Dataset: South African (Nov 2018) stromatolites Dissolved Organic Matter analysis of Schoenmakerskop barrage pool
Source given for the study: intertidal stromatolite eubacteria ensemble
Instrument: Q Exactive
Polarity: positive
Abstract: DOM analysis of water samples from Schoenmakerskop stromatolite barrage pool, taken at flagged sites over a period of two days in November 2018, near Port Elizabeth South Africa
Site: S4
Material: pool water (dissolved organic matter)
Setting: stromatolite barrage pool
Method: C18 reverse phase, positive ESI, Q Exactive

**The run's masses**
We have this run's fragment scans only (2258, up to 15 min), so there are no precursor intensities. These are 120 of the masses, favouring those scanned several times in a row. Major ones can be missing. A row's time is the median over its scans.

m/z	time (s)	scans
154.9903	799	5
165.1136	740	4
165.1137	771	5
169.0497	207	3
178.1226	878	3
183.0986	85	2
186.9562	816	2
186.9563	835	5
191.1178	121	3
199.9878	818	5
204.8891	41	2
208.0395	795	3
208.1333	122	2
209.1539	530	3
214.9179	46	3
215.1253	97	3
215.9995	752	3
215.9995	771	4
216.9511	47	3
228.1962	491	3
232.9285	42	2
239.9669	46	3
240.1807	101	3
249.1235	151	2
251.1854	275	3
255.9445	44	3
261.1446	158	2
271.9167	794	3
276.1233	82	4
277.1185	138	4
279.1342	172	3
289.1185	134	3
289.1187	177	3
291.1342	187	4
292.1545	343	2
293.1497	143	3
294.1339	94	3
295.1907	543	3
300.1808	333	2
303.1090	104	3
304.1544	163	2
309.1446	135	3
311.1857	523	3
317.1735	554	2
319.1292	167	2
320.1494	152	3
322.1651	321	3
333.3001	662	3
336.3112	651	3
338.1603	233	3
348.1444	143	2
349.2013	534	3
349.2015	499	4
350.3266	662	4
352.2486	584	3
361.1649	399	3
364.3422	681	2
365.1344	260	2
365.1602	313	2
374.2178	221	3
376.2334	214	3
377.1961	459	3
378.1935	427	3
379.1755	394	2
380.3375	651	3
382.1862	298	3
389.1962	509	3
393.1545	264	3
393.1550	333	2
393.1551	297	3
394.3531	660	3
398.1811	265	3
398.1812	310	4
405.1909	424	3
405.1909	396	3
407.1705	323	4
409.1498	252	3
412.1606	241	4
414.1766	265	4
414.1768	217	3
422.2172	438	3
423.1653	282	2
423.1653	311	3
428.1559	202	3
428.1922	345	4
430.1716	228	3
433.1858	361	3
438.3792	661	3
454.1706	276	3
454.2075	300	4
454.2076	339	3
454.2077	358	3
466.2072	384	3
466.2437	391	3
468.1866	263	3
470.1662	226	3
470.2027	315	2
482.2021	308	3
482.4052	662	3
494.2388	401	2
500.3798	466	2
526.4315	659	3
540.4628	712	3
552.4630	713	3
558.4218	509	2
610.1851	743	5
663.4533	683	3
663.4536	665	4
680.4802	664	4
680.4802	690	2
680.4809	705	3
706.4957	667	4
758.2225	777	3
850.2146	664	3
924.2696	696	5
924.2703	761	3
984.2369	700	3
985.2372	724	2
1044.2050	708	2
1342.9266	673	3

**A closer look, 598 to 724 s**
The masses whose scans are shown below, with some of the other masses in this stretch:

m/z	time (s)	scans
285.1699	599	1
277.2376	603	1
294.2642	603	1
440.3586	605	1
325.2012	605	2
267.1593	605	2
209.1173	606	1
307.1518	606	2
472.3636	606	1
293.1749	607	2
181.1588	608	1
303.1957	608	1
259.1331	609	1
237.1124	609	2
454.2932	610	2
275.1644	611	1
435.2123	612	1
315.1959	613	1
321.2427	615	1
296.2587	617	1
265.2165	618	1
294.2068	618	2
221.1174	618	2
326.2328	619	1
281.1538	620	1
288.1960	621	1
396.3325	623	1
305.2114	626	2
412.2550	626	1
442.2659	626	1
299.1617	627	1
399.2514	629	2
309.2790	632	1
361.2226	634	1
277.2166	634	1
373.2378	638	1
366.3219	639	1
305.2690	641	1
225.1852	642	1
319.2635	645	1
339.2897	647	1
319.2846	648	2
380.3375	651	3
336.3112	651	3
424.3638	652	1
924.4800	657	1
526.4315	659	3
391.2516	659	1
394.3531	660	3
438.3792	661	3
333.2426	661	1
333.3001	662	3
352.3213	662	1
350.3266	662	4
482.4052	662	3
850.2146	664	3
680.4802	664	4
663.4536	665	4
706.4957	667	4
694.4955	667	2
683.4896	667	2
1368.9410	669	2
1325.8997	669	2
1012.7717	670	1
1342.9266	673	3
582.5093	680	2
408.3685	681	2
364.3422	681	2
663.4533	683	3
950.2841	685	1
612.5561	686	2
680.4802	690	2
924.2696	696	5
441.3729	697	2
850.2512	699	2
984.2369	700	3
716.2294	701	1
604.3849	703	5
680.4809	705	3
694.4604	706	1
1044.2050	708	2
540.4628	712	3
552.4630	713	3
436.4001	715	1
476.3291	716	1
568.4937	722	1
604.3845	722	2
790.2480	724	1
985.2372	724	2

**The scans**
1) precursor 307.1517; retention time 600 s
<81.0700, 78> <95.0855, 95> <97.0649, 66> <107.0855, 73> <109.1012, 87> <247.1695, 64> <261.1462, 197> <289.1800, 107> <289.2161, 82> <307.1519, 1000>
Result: C15H24NaO5+; most likely C15H24O5 as [M+Na]+. No structure assigned. Estimated probability 0.98.
Assigned peaks:
  m/z 81.0700 C6H9+
  m/z 95.0855 C7H11+
  m/z 97.0649 C6H9O+
  m/z 107.0855 C8H11+
  m/z 109.1012 C8H13+
  m/z 261.1462 C14H22NaO3+
  m/z 307.1519 C15H24NaO5+ precursor

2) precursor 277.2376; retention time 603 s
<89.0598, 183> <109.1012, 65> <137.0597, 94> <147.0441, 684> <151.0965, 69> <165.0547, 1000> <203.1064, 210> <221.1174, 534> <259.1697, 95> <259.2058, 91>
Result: Composition C15H33O4+; not identified further. Some main peaks are unassigned, so the spectrum may be mixed.

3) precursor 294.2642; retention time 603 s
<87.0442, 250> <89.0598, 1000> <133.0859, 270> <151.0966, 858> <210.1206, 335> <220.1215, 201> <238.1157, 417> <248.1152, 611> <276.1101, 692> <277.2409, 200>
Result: Composition C15H36NO4+; not identified further. A better scan would help confirm this.

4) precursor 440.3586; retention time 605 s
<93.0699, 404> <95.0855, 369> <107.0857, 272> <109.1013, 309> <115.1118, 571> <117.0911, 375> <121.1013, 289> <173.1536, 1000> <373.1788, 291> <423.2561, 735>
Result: C22H50NO7+; most likely C22H46O7 as [M+NH4]+. No structure assigned. Estimated probability 0.90. Class: Organooxygen compounds. A better scan would help confirm this.
Ranked candidates for C22H46O7 [M+NH4]+:
  CCCCCCCCCCOCCOCCOCCOCCOCCOCCO: 39%
  CC(C)CCCCCCCOCCOCCOCCOCCOCCOCCO: 4%
  other: 57%
Assigned peaks:
  m/z 93.0699 C7H9+
  m/z 95.0855 C7H11+
  m/z 107.0857 C8H11+
  m/z 109.1013 C8H13+
  m/z 115.1118 C7H15O+
  m/z 117.0911 C6H13O2+
  m/z 173.1536 C10H21O2+

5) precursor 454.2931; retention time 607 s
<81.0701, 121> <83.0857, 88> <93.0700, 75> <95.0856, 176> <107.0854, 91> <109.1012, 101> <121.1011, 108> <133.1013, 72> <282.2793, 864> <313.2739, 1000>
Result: lysophosphatidylethanolamine; LPE 16:0; C21H44NO7P; [M+H]+.
Assigned peaks:
  m/z 81.0701 C6H9+
  m/z 83.0857 C6H11+
  m/z 93.0700 C7H9+
  m/z 95.0856 C7H11+
  m/z 107.0854 C8H11+
  m/z 109.1012 C8H13+
  m/z 133.1013 C10H13+
  m/z 282.2793 C18H36NO+
  m/z 313.2739 C19H37O3+

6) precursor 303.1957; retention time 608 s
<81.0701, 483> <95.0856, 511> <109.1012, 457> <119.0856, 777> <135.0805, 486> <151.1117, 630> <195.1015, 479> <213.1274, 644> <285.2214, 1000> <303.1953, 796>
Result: Composition C19H27O3+; not identified further. Estimated probability 1.00.
Assigned peaks:
  m/z 81.0701 C6H9+
  m/z 95.0856 C7H11+
  m/z 109.1012 C8H13+
  m/z 119.0856 C9H11+
  m/z 135.0805 C9H11O+
  m/z 151.1117 C10H15O+
  m/z 195.1015 C11H15O3+
  m/z 213.1274 C15H17O+
  m/z 303.1953 C19H27O3+ precursor

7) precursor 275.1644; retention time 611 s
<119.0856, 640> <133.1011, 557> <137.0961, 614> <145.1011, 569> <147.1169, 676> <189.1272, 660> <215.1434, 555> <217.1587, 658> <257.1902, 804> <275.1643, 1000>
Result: Composition C17H23O3+; not identified further. Estimated probability 1.00.
Assigned peaks:
  m/z 119.0856 C9H11+
  m/z 133.1011 C10H13+
  m/z 137.0961 C9H13O+
  m/z 145.1011 C11H13+
  m/z 147.1169 C11H15+
  m/z 189.1272 C13H17O+
  m/z 215.1434 C15H19O+
  m/z 217.1587 C15H21O+
  m/z 275.1643 C17H23O3+ precursor

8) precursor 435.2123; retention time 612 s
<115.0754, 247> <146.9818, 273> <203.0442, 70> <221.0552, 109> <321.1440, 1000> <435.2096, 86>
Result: C18H37NaO8P+; most likely C18H37O8P as [M+Na]+. No structure assigned. Estimated probability 0.98. Class: Organic phosphoric acids and derivatives.
Ranked candidates for C18H37O8P [M+Na]+:
  bis(2-butoxyethyl) 2-(4-oxobutoxy)ethyl phosphate, CCCCOCCOP(=O)(OCCOCCCC)OCCOCCCC=O: 11%
  CCCCOCCOP(=O)(OCCOCCCC)OCCOC(=O)CCC (in silico): 8%
  CCCCOCCOP(=O)(OCCOCCCC)OCCOC(=O)C(C)C (in silico): 3%
  other: 78%
Assigned peaks:
  m/z 115.0754 C6H11O2+
  m/z 146.9818 C2H5NaO4P+
  m/z 203.0442 C6H13NaO4P+
  m/z 221.0552 C6H15NaO5P+
  m/z 321.1440 C12H27NaO6P+
  m/z 435.2096 C18H37NaO8P+ precursor

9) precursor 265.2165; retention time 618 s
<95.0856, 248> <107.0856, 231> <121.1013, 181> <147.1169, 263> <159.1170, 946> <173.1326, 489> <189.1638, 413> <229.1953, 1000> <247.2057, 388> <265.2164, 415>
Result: Composition C17H29O2+; not identified further. Estimated probability 0.99.
Assigned peaks:
  m/z 95.0856 C7H11+
  m/z 107.0856 C8H11+
  m/z 147.1169 C11H15+
  m/z 189.1638 C14H21+
  m/z 229.1953 C17H25+
  m/z 247.2057 C17H27O+
  m/z 265.2164 C17H29O2+ precursor

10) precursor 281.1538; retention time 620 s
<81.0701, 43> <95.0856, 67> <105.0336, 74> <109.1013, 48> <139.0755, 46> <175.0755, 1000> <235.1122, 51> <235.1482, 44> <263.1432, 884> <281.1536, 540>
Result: Composition C19H21O2+; not identified further. Estimated probability 0.99.
Assigned peaks:
  m/z 81.0701 C6H9+
  m/z 95.0856 C7H11+
  m/z 105.0336 C7H5O+
  m/z 109.1013 C8H13+
  m/z 139.0755 C8H11O2+
  m/z 175.0755 C11H11O2+
  m/z 235.1122 C17H15O+
  m/z 235.1482 C18H19+
  m/z 263.1432 C19H19O+
  m/z 281.1536 C19H21O2+ precursor

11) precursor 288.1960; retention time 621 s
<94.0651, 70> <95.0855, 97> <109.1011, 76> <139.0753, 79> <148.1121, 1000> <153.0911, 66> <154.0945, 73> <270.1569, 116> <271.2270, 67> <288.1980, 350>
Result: Tentative composition C18H26NO2+. Estimated probability 0.89.
Assigned peaks:
  m/z 94.0651 C6H8N+
  m/z 95.0855 C7H11+
  m/z 109.1011 C8H13+
  m/z 139.0753 C8H11O2+
  m/z 148.1121 C10H14N+
  m/z 153.0911 C9H13O2+
  m/z 288.1980 C18H26NO2+ precursor

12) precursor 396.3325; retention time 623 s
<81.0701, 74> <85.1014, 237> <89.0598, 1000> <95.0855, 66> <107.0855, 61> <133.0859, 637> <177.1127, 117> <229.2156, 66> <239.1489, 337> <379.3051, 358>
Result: C20H46NO6+; most likely C20H42O6 as [M+NH4]+. No structure assigned. Estimated probability 0.91. Class: Organooxygen compounds.
Ranked candidates for C20H42O6 [M+NH4]+:
  2-[2-[2-[2-(2-decoxyethoxy)ethoxy]ethoxy]ethoxy]ethanol, CCCCCCCCCCOCCOCCOCCOCCOCCO: 52%
  CCCCC(C)CCCCOCCOCCOCCOCCOCCO: 6%
  CCCCCCC(C)CCOCCOCCOCCOCCOCCO: 5%
  CC(C)CCCCCCCOCCOCCOCCOCCOCCO: 4%
  CCCCCC(C)CCCOCCOCCOCCOCCOCCO: 4%
  other: 29%
Assigned peaks:
  m/z 81.0701 C6H9+
  m/z 85.1014 C6H13+
  m/z 89.0598 C4H9O2+
  m/z 95.0855 C7H11+
  m/z 107.0855 C8H11+
  m/z 133.0859 C6H13O3+
  m/z 177.1127 C8H17O4+
  m/z 239.1489 C10H23O6+
  m/z 379.3051 C20H43O6+

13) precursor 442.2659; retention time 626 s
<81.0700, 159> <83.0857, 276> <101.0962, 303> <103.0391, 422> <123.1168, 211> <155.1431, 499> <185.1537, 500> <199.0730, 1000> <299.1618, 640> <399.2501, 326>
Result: C19H40NO10+; most likely C19H36O10 as [M+NH4]+. No structure assigned. A better scan would help confirm this. Estimated probability 0.78.
Assigned peaks:
  m/z 81.0700 C6H9+
  m/z 83.0857 C6H11+
  m/z 101.0962 C6H13O+
  m/z 103.0391 C4H7O3+
  m/z 123.1168 C9H15+
  m/z 155.1431 C10H19O+
  m/z 185.1537 C11H21O2+

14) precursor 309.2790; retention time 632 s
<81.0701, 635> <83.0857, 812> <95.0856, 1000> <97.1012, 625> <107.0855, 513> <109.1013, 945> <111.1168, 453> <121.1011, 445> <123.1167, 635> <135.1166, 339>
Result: Composition C20H37O2+; not identified further. Estimated probability 1.00.
Assigned peaks:
  m/z 81.0701 C6H9+
  m/z 83.0857 C6H11+
  m/z 95.0856 C7H11+
  m/z 97.1012 C7H13+
  m/z 107.0855 C8H11+
  m/z 109.1013 C8H13+
  m/z 111.1168 C8H15+
  m/z 123.1167 C9H15+
  m/z 135.1166 C10H15+

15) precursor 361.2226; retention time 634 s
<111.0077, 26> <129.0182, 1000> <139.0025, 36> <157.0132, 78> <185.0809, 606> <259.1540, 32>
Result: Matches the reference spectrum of Tributyl citrate. Formula C18H32O7, ion [M+H]+, structure CCCCOC(=O)CC(O)(CC(=O)OCCCC)C(=O)OCCCC. (Carboxylic acids and derivatives).
Assigned peaks:
  m/z 111.0077 C5H3O3+
  m/z 129.0182 C5H5O4+
  m/z 157.0132 C6H5O5+
  m/z 185.0809 C9H13O4+

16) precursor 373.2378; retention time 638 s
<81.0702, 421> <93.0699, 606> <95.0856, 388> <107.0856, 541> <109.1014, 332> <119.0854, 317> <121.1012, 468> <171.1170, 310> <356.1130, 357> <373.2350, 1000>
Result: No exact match. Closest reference: 7-ethenyl-1,4a,7-trimethyl-6-oxo-2,3,4,8,8a,9,10,10a-octahydrophenanthrene-1-carboxylic acid, C=CC1(C)CC2CCC3C(C)(C(=O)O)CCCC3(C)C2=CC1=O ([M+H]+ 317.2111), shifted by +56.0262 (+C3H4O). 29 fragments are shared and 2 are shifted. Likely C23H32O4, observed as [M+H]+. The scaffold is a hypothesis.
Assigned peaks:
  m/z 81.0702 C6H9+
  m/z 93.0699 C7H9+
  m/z 95.0856 C7H11+
  m/z 107.0856 C8H11+
  m/z 109.1014 C8H13+
  m/z 119.0854 C9H11+
  m/z 171.1170 C13H15+
  m/z 373.2350 C23H33O4+ precursor

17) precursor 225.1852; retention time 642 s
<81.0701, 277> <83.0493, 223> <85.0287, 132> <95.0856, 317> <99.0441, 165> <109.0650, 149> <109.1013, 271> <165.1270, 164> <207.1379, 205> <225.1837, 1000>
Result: Composition C14H25O2+; not identified further. Estimated probability 0.99.
Assigned peaks:
  m/z 81.0701 C6H9+
  m/z 83.0493 C5H7O+
  m/z 85.0287 C4H5O2+
  m/z 95.0856 C7H11+
  m/z 99.0441 C5H7O2+
  m/z 109.0650 C7H9O+
  m/z 109.1013 C8H13+
  m/z 165.1270 C11H17O+
  m/z 225.1837 C14H25O2+ precursor

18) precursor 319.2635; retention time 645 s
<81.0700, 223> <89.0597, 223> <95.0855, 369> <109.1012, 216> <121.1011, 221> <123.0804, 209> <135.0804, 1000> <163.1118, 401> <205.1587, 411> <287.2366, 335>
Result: C21H35O2+; most likely C21H34O2 as [M+H]+. No structure assigned. Estimated probability 0.84.
Ranked candidates for C21H34O2 [M+H]+:
  C=CC(C)(CCC1(C)C(C)CCC2(C)C(C)=CC(=O)CC21)OC (in silico): 13%
  COCC=C(C)CCC1(C)C2=CCCC(C)(C=O)C2CCC1C: 11%
  other: 76%
Assigned peaks:
  m/z 81.0700 C6H9+
  m/z 95.0855 C7H11+
  m/z 109.1012 C8H13+
  m/z 135.0804 C9H11O+
  m/z 163.1118 C11H15O+
  m/z 205.1587 C14H21O+
  m/z 287.2366 C20H31O+

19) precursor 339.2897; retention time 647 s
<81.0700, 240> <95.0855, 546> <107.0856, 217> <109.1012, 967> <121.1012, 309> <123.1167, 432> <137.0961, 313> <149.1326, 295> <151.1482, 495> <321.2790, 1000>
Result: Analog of FA 18:2; mass difference +58.0419, +C3H6O. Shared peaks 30, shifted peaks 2. So [M+H]+ of C21H38O3. The link is tentative.
Assigned peaks:
  m/z 81.0700 C6H9+
  m/z 95.0855 C7H11+
  m/z 107.0856 C8H11+
  m/z 109.1012 C8H13+
  m/z 123.1167 C9H15+
  m/z 137.0961 C9H13O+
  m/z 149.1326 C11H17+
  m/z 151.1482 C11H19+
  m/z 321.2790 C21H37O2+

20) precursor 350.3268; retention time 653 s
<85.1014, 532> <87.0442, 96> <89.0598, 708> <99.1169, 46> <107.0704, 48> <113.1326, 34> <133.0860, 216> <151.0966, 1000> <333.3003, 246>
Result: Tentatively 2-[2-(2-tridecoxyethoxy)ethoxy]ethanol, CCCCCCCCCCCCCOCCOCCOCCO or a related isomer (C19H40O4, [M+NH4]+). Estimated probability 0.57. Class: Organooxygen compounds.
Assigned peaks:
  m/z 85.1014 C6H13+
  m/z 87.0442 C4H7O2+
  m/z 99.1169 C7H15+
  m/z 107.0704 C4H11O3+
  m/z 151.0966 C6H15O4+
  m/z 333.3003 C19H41O4+

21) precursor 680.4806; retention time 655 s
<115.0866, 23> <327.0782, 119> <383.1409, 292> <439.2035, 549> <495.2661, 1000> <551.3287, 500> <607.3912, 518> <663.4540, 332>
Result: [M+NH4]+ of C42H63O4P, probably Tris(2,4-di-tert-butylphenyl)phosphate, CC(C)(C)c1ccc(OP(=O)(Oc2ccc(C(C)(C)C)cc2C(C)(C)C)Oc2ccc(C(C)(C)C)cc2C(C)(C)C)c(C(C)(C)C)c1. Estimated probability 0.84. Class: Organic phosphoric acids and derivatives.
Ranked candidates for C42H63O4P [M+NH4]+:
  Tris(2,4-di-tert-butylphenyl)phosphate, CC(C)(C)c1ccc(OP(=O)(Oc2ccc(C(C)(C)C)cc2C(C)(C)C)Oc2ccc(C(C)(C)C)cc2C(C)(C)C)c(C(C)(C)C)c1: 84%
  other: 16%
Assigned peaks:
  m/z 327.0782 C18H16O4P+
  m/z 383.1409 C22H24O4P+
  m/z 439.2035 C26H32O4P+
  m/z 495.2661 C30H40O4P+
  m/z 551.3287 C34H48O4P+
  m/z 607.3912 C38H56O4P+
  m/z 663.4540 C42H64O4P+

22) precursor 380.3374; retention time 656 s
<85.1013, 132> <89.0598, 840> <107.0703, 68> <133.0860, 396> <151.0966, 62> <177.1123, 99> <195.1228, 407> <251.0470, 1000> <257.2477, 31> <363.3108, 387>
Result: Composition C20H46NO5+; not identified further. Estimated probability 0.99. Class: Organooxygen compounds.
Assigned peaks:
  m/z 85.1013 C6H13+
  m/z 107.0703 C4H11O3+
  m/z 151.0966 C6H15O4+
  m/z 195.1228 C8H19O5+
  m/z 363.3108 C20H43O5+

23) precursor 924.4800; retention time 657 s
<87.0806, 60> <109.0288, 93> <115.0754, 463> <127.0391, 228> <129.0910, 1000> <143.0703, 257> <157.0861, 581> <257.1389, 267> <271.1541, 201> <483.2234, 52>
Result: Small ions: 157.0861 C8H13O3+, 143.0703 C7H11O3+, 129.0910 C7H13O2+, 127.0391 C6H7O3+, 115.0754 C6H11O2+, 109.0288 C6H5O2+, 87.0806 C5H11O+.

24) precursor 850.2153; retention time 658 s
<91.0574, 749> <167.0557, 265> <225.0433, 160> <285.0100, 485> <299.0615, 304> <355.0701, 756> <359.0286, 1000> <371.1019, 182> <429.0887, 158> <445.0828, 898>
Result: Likely siloxane background ion. Estimated probability 0.95.

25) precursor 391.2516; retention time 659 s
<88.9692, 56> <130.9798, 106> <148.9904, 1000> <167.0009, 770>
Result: C20H39O5S+; most likely C20H38O5S as [M+H]+. No structure assigned. Estimated probability 0.88.
Ranked candidates for C20H38O5S [M+H]+:
  CCCCC(CC)COC(=O)CS(=O)CC(=O)OCC(CC)CCCC (in silico): 13%
  bis(2-ethylhexyl) 2-hydroxysulfanylbutanedioate, CCCCC(CC)COC(=O)CC(SO)C(=O)OCC(CC)CCCC: 4%
  other: 83%
Assigned peaks:
  m/z 88.9692 C2HO2S+
  m/z 130.9798 C4H3O3S+
  m/z 148.9904 C4H5O4S+
  m/z 167.0009 C4H7O5S+

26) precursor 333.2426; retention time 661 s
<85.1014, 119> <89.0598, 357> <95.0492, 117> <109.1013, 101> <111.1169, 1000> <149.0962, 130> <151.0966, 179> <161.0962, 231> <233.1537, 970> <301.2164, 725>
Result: C21H33O3+; most likely C21H32O3 as [M+H]+. No structure assigned. Estimated probability 0.75.
Assigned peaks:
  m/z 85.1014 C6H13+
  m/z 95.0492 C6H7O+
  m/z 109.1013 C8H13+
  m/z 111.1169 C8H15+
  m/z 149.0962 C10H13O+
  m/z 161.0962 C11H13O+
  m/z 233.1537 C15H21O2+
  m/z 301.2164 C20H29O2+

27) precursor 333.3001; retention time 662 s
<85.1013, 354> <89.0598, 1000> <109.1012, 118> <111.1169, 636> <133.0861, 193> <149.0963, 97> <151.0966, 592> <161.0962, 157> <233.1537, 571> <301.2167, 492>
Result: Comes out with scan 20, and together they fit one molecule, C19H40O4, as [M+NH4]+ there and [M+H]+ here. Tentatively 2-[2-(2-tridecoxyethoxy)ethoxy]ethanol, CCCCCCCCCCCCCOCCOCCOCCO or a related isomer (C19H40O4, [M+H]+). Estimated probability 0.51. Class: Organooxygen compounds.
Ranked candidates for C19H40O4 [M+H]+:
  2-[2-(2-tridecoxyethoxy)ethoxy]ethanol, CCCCCCCCCCCCCOCCOCCOCCO: 26%
  2-[2-[2-(11-methyldodecoxy)ethoxy]ethoxy]ethanol, CC(C)CCCCCCCCCCOCCOCCOCCO: 4%
  other: 70%
Assigned peaks:
  m/z 85.1013 C6H13+
  m/z 109.1012 C8H13+
  m/z 111.1169 C8H15+
  m/z 151.0966 C6H15O4+

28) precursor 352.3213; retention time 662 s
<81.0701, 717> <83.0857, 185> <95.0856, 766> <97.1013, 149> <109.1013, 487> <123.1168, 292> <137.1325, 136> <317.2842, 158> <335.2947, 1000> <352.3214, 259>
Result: Tentatively the lipid FA 22:3 (C22H38O2, [M+NH4]+). Estimated probability 0.55.
Assigned peaks:
  m/z 81.0701 C6H9+
  m/z 83.0857 C6H11+
  m/z 95.0856 C7H11+
  m/z 97.1013 C7H13+
  m/z 109.1013 C8H13+
  m/z 123.1168 C9H15+
  m/z 137.1325 C10H17+
  m/z 317.2842 C22H37O+
  m/z 335.2947 C22H39O2+
  m/z 352.3214 C22H42NO2+ precursor

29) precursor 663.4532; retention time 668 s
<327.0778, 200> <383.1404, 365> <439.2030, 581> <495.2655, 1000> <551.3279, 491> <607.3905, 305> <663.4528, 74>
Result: This mass peaks at the same time as that of scan 21, and together they fit one molecule, C42H63O4P, as [M+NH4]+ there and [M+H]+ here. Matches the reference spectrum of Tris(2,4-di-tert-butylphenyl)phosphate. Formula C42H63O4P, ion [M+H]+, structure CC(C)(C)c1ccc(OP(=O)(Oc2ccc(C(C)(C)C)cc2C(C)(C)C)Oc2ccc(C(C)(C)C)cc2C(C)(C)C)c(C(C)(C)C)c1. (Organic acids and derivatives / Organic phosphoric acids and derivatives).
Assigned peaks:
  m/z 383.1404 C22H24O4P+
  m/z 439.2030 C26H32O4P+
  m/z 495.2655 C30H40O4P+
  m/z 551.3279 C34H48O4P+
  m/z 607.3905 C38H56O4P+
  m/z 663.4528 C42H64O4P+ precursor

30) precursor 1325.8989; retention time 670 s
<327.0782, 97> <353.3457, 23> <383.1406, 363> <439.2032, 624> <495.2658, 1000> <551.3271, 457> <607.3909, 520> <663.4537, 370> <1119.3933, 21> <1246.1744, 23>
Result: This mass peaks at the same time as that of scan 21, and the two masses fit one molecule, C42H63O4P, as [M+NH4]+ there and [2M+H]+ here. Tentatively Tris(2,4-di-tert-butylphenyl)phosphate, CC(C)(C)c1ccc(OP(=O)(Oc2ccc(C(C)(C)C)cc2C(C)(C)C)Oc2ccc(C(C)(C)C)cc2C(C)(C)C)c(C(C)(C)C)c1 (C42H63O4P, [2M+H]+). Another ion of the same compound would help confirm this. Estimated probability 0.63.
Assigned peaks:
  m/z 327.0782 C18H16O4P+
  m/z 383.1406 C22H24O4P+
  m/z 439.2032 C26H32O4P+
  m/z 495.2658 C30H40O4P+

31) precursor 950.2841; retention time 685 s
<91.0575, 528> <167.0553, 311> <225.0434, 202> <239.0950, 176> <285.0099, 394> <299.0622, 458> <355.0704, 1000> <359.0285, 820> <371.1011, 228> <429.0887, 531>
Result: Likely siloxane background ion. Estimated probability 0.95.

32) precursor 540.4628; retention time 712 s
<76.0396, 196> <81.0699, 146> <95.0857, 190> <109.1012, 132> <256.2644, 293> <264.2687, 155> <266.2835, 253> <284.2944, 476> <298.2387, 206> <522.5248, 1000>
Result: C32H62NO5+; most likely C32H61NO5 as [M+H]+. No structure assigned. Estimated probability 1.00. Class: Carboxylic acids and derivatives.
Assigned peaks:
  m/z 76.0396 C2H6NO2+
  m/z 81.0699 C6H9+
  m/z 95.0857 C7H11+
  m/z 109.1012 C8H13+
  m/z 256.2644 C16H34NO+
  m/z 264.2687 C18H34N+
  m/z 266.2835 C18H36N+
  m/z 284.2944 C18H38NO+
  m/z 298.2387 C17H32NO3+

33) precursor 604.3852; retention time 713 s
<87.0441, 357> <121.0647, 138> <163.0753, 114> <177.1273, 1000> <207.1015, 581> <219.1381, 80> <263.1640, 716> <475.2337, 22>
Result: [M+NH4]+ of C34H50O8, probably Cc1cc(CCC(=O)OCCOCCOCCOC(=O)CCc2cc(C)c(O)c(C(C)(C)C)c2)cc(C(C)(C)C)c1O. Estimated probability 0.85. Class: Benzene and substituted derivatives.
Ranked candidates for C34H50O8 [M+NH4]+:
  Cc1cc(CCC(=O)OCCOCCOCCOC(=O)CCc2cc(C)c(O)c(C(C)(C)C)c2)cc(C(C)(C)C)c1O: 85%
  other: 15%
Assigned peaks:
  m/z 87.0441 C4H7O2+
  m/z 121.0647 C8H9O+
  m/z 163.0753 C10H11O2+
  m/z 177.1273 C12H17O+
  m/z 207.1015 C12H15O3+
  m/z 219.1381 C14H19O2+
  m/z 263.1640 C16H23O3+

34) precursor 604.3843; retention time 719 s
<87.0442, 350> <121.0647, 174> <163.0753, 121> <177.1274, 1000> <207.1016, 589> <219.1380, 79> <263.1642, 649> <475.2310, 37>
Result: [M+NH4]+ of C34H50O8, probably Cc1cc(CCC(=O)OCCOCCOCCOC(=O)CCc2cc(C)c(O)c(C(C)(C)C)c2)cc(C(C)(C)C)c1O. Estimated probability 0.85. Class: Benzene and substituted derivatives.
Ranked candidates for C34H50O8 [M+NH4]+:
  Cc1cc(CCC(=O)OCCOCCOCCOC(=O)CCc2cc(C)c(O)c(C(C)(C)C)c2)cc(C(C)(C)C)c1O: 85%
  other: 15%
Assigned peaks:
  m/z 87.0442 C4H7O2+
  m/z 121.0647 C8H9O+
  m/z 163.0753 C10H11O2+
  m/z 177.1274 C12H17O+
  m/z 207.1016 C12H15O3+
  m/z 219.1380 C14H19O2+
  m/z 263.1642 C16H23O3+

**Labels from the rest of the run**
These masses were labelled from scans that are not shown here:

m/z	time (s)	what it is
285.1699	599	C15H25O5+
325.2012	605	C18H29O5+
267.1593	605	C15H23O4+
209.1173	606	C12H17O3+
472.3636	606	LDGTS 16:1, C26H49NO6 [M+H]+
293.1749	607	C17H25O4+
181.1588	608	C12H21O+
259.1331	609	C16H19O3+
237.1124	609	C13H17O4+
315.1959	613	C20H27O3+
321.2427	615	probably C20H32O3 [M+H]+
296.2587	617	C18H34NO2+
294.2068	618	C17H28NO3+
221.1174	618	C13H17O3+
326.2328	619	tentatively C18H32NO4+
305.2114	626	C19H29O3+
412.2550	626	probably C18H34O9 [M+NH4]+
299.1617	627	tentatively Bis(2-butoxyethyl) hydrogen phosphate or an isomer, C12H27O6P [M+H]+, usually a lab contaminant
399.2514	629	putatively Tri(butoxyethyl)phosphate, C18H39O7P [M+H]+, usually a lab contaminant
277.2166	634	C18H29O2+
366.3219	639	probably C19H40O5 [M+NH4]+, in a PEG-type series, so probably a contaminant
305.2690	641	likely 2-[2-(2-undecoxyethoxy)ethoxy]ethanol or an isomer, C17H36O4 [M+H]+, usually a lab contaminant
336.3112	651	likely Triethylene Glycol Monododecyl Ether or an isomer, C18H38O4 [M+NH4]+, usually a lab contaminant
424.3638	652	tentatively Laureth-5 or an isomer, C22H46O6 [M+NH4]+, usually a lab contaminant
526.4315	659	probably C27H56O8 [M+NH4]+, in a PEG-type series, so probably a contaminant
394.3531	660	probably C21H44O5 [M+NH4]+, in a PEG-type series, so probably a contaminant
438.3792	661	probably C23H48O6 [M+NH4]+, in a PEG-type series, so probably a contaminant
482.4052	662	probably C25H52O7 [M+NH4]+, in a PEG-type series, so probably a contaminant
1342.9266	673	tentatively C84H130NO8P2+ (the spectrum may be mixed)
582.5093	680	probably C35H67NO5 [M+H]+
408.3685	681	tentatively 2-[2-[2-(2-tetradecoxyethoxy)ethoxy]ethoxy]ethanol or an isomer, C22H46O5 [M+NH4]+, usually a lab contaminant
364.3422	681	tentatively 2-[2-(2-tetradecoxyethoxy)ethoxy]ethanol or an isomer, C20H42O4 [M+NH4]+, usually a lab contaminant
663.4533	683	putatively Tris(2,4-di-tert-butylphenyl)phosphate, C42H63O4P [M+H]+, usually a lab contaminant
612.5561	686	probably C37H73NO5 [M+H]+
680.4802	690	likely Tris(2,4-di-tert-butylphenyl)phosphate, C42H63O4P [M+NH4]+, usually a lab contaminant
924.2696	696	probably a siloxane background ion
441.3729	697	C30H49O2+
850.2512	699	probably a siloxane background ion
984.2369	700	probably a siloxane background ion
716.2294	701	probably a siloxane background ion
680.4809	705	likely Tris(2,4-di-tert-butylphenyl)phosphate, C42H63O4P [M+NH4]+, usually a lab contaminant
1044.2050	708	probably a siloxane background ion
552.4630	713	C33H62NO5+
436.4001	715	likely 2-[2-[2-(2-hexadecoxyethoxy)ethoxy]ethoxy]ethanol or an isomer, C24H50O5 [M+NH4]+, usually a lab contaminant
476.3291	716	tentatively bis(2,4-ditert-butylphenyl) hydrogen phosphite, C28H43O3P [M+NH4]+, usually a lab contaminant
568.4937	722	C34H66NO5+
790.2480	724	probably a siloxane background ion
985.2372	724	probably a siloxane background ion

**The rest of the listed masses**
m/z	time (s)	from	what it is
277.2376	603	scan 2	probably C15H33O4+ (the spectrum may be mixed)
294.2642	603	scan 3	probably C15H36NO4+
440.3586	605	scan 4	probably C22H46O7 [M+NH4]+
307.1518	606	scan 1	probably C15H24O5 [M+Na]+
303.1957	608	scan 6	C19H27O3+
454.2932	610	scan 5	LPE 16:0, C21H44NO7P [M+H]+
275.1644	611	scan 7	C17H23O3+
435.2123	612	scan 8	probably C18H37O8P [M+Na]+
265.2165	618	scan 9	C17H29O2+
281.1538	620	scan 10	C19H21O2+
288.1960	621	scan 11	tentatively C18H26NO2+
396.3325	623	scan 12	probably C20H42O6 [M+NH4]+
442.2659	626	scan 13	probably C19H36O10 [M+NH4]+
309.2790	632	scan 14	C20H37O2+
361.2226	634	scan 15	putatively Tributyl citrate, C18H32O7 [M+H]+, usually a lab contaminant
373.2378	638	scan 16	probably C23H32O4 [M+H]+
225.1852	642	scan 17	C14H25O2+
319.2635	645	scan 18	probably C21H34O2 [M+H]+
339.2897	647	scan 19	probably C21H38O3 [M+H]+
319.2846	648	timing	probably [M+H]+ of the molecule that gives 336.3112 (likely Triethylene Glycol Monododecyl Ether or an isomer), usually a lab contaminant
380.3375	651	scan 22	C20H46NO5+
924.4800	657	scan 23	not assigned
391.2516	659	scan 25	probably C20H38O5S [M+H]+
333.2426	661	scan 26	probably C21H32O3 [M+H]+
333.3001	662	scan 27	tentatively 2-[2-(2-tridecoxyethoxy)ethoxy]ethanol or an isomer, C19H40O4 [M+H]+, usually a lab contaminant
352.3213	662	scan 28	tentatively FA 22:3, C22H38O2 [M+NH4]+
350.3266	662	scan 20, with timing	probably [M+NH4]+ of the molecule that gives 333.3001 (tentatively 2-[2-(2-tridecoxyethoxy)ethoxy]ethanol or an isomer), usually a lab contaminant
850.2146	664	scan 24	probably a siloxane background ion
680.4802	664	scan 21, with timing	probably [M+NH4]+ of the molecule that gives 663.4536 (putatively Tris(2,4-di-tert-butylphenyl)phosphate), usually a lab contaminant
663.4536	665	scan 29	putatively Tris(2,4-di-tert-butylphenyl)phosphate, C42H63O4P [M+H]+, usually a lab contaminant
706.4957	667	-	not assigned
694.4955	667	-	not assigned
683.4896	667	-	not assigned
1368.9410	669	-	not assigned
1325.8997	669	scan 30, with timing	probably [2M+H]+ of the molecule that gives 663.4536 (putatively Tris(2,4-di-tert-butylphenyl)phosphate), usually a lab contaminant
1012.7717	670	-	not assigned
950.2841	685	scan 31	probably a siloxane background ion
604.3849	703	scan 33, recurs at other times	likely Cc1cc(CCC(=O)OCCOCCOCCOC(=O)CCc2cc(C)c(O)c(C(C)(C)C)c2)cc(C(C)(C)C)c1O, C34H50O8 [M+NH4]+, usually a lab contaminant (perhaps background, or a peak's tail)
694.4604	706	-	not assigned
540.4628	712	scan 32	probably C32H61NO5 [M+H]+
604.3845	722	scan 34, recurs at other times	likely Cc1cc(CCC(=O)OCCOCCOCCOC(=O)CCc2cc(C)c(O)c(C(C)(C)C)c2)cc(C(C)(C)C)c1O, C34H50O8 [M+NH4]+, usually a lab contaminant (perhaps background, or a peak's tail)

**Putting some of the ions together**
- At 651 s, 2 masses probably come from one molecule, likely Triethylene Glycol Monododecyl Ether or an isomer (C18H38O4), usually a lab contaminant: 336.3112 [M+NH4]+ and 319.2846 [M+H]+.
- At 662 s, 2 masses probably come from one molecule, tentatively 2-[2-(2-tridecoxyethoxy)ethoxy]ethanol or an isomer (C19H40O4), usually a lab contaminant: 333.3001 [M+H]+ and 350.3266 [M+NH4]+.
- At 665 s, 3 masses probably come from one molecule, putatively Tris(2,4-di-tert-butylphenyl)phosphate (C42H63O4P), usually a lab contaminant: 663.4536 [M+H]+, 680.4802 [M+NH4]+ and 1325.8997 [2M+H]+.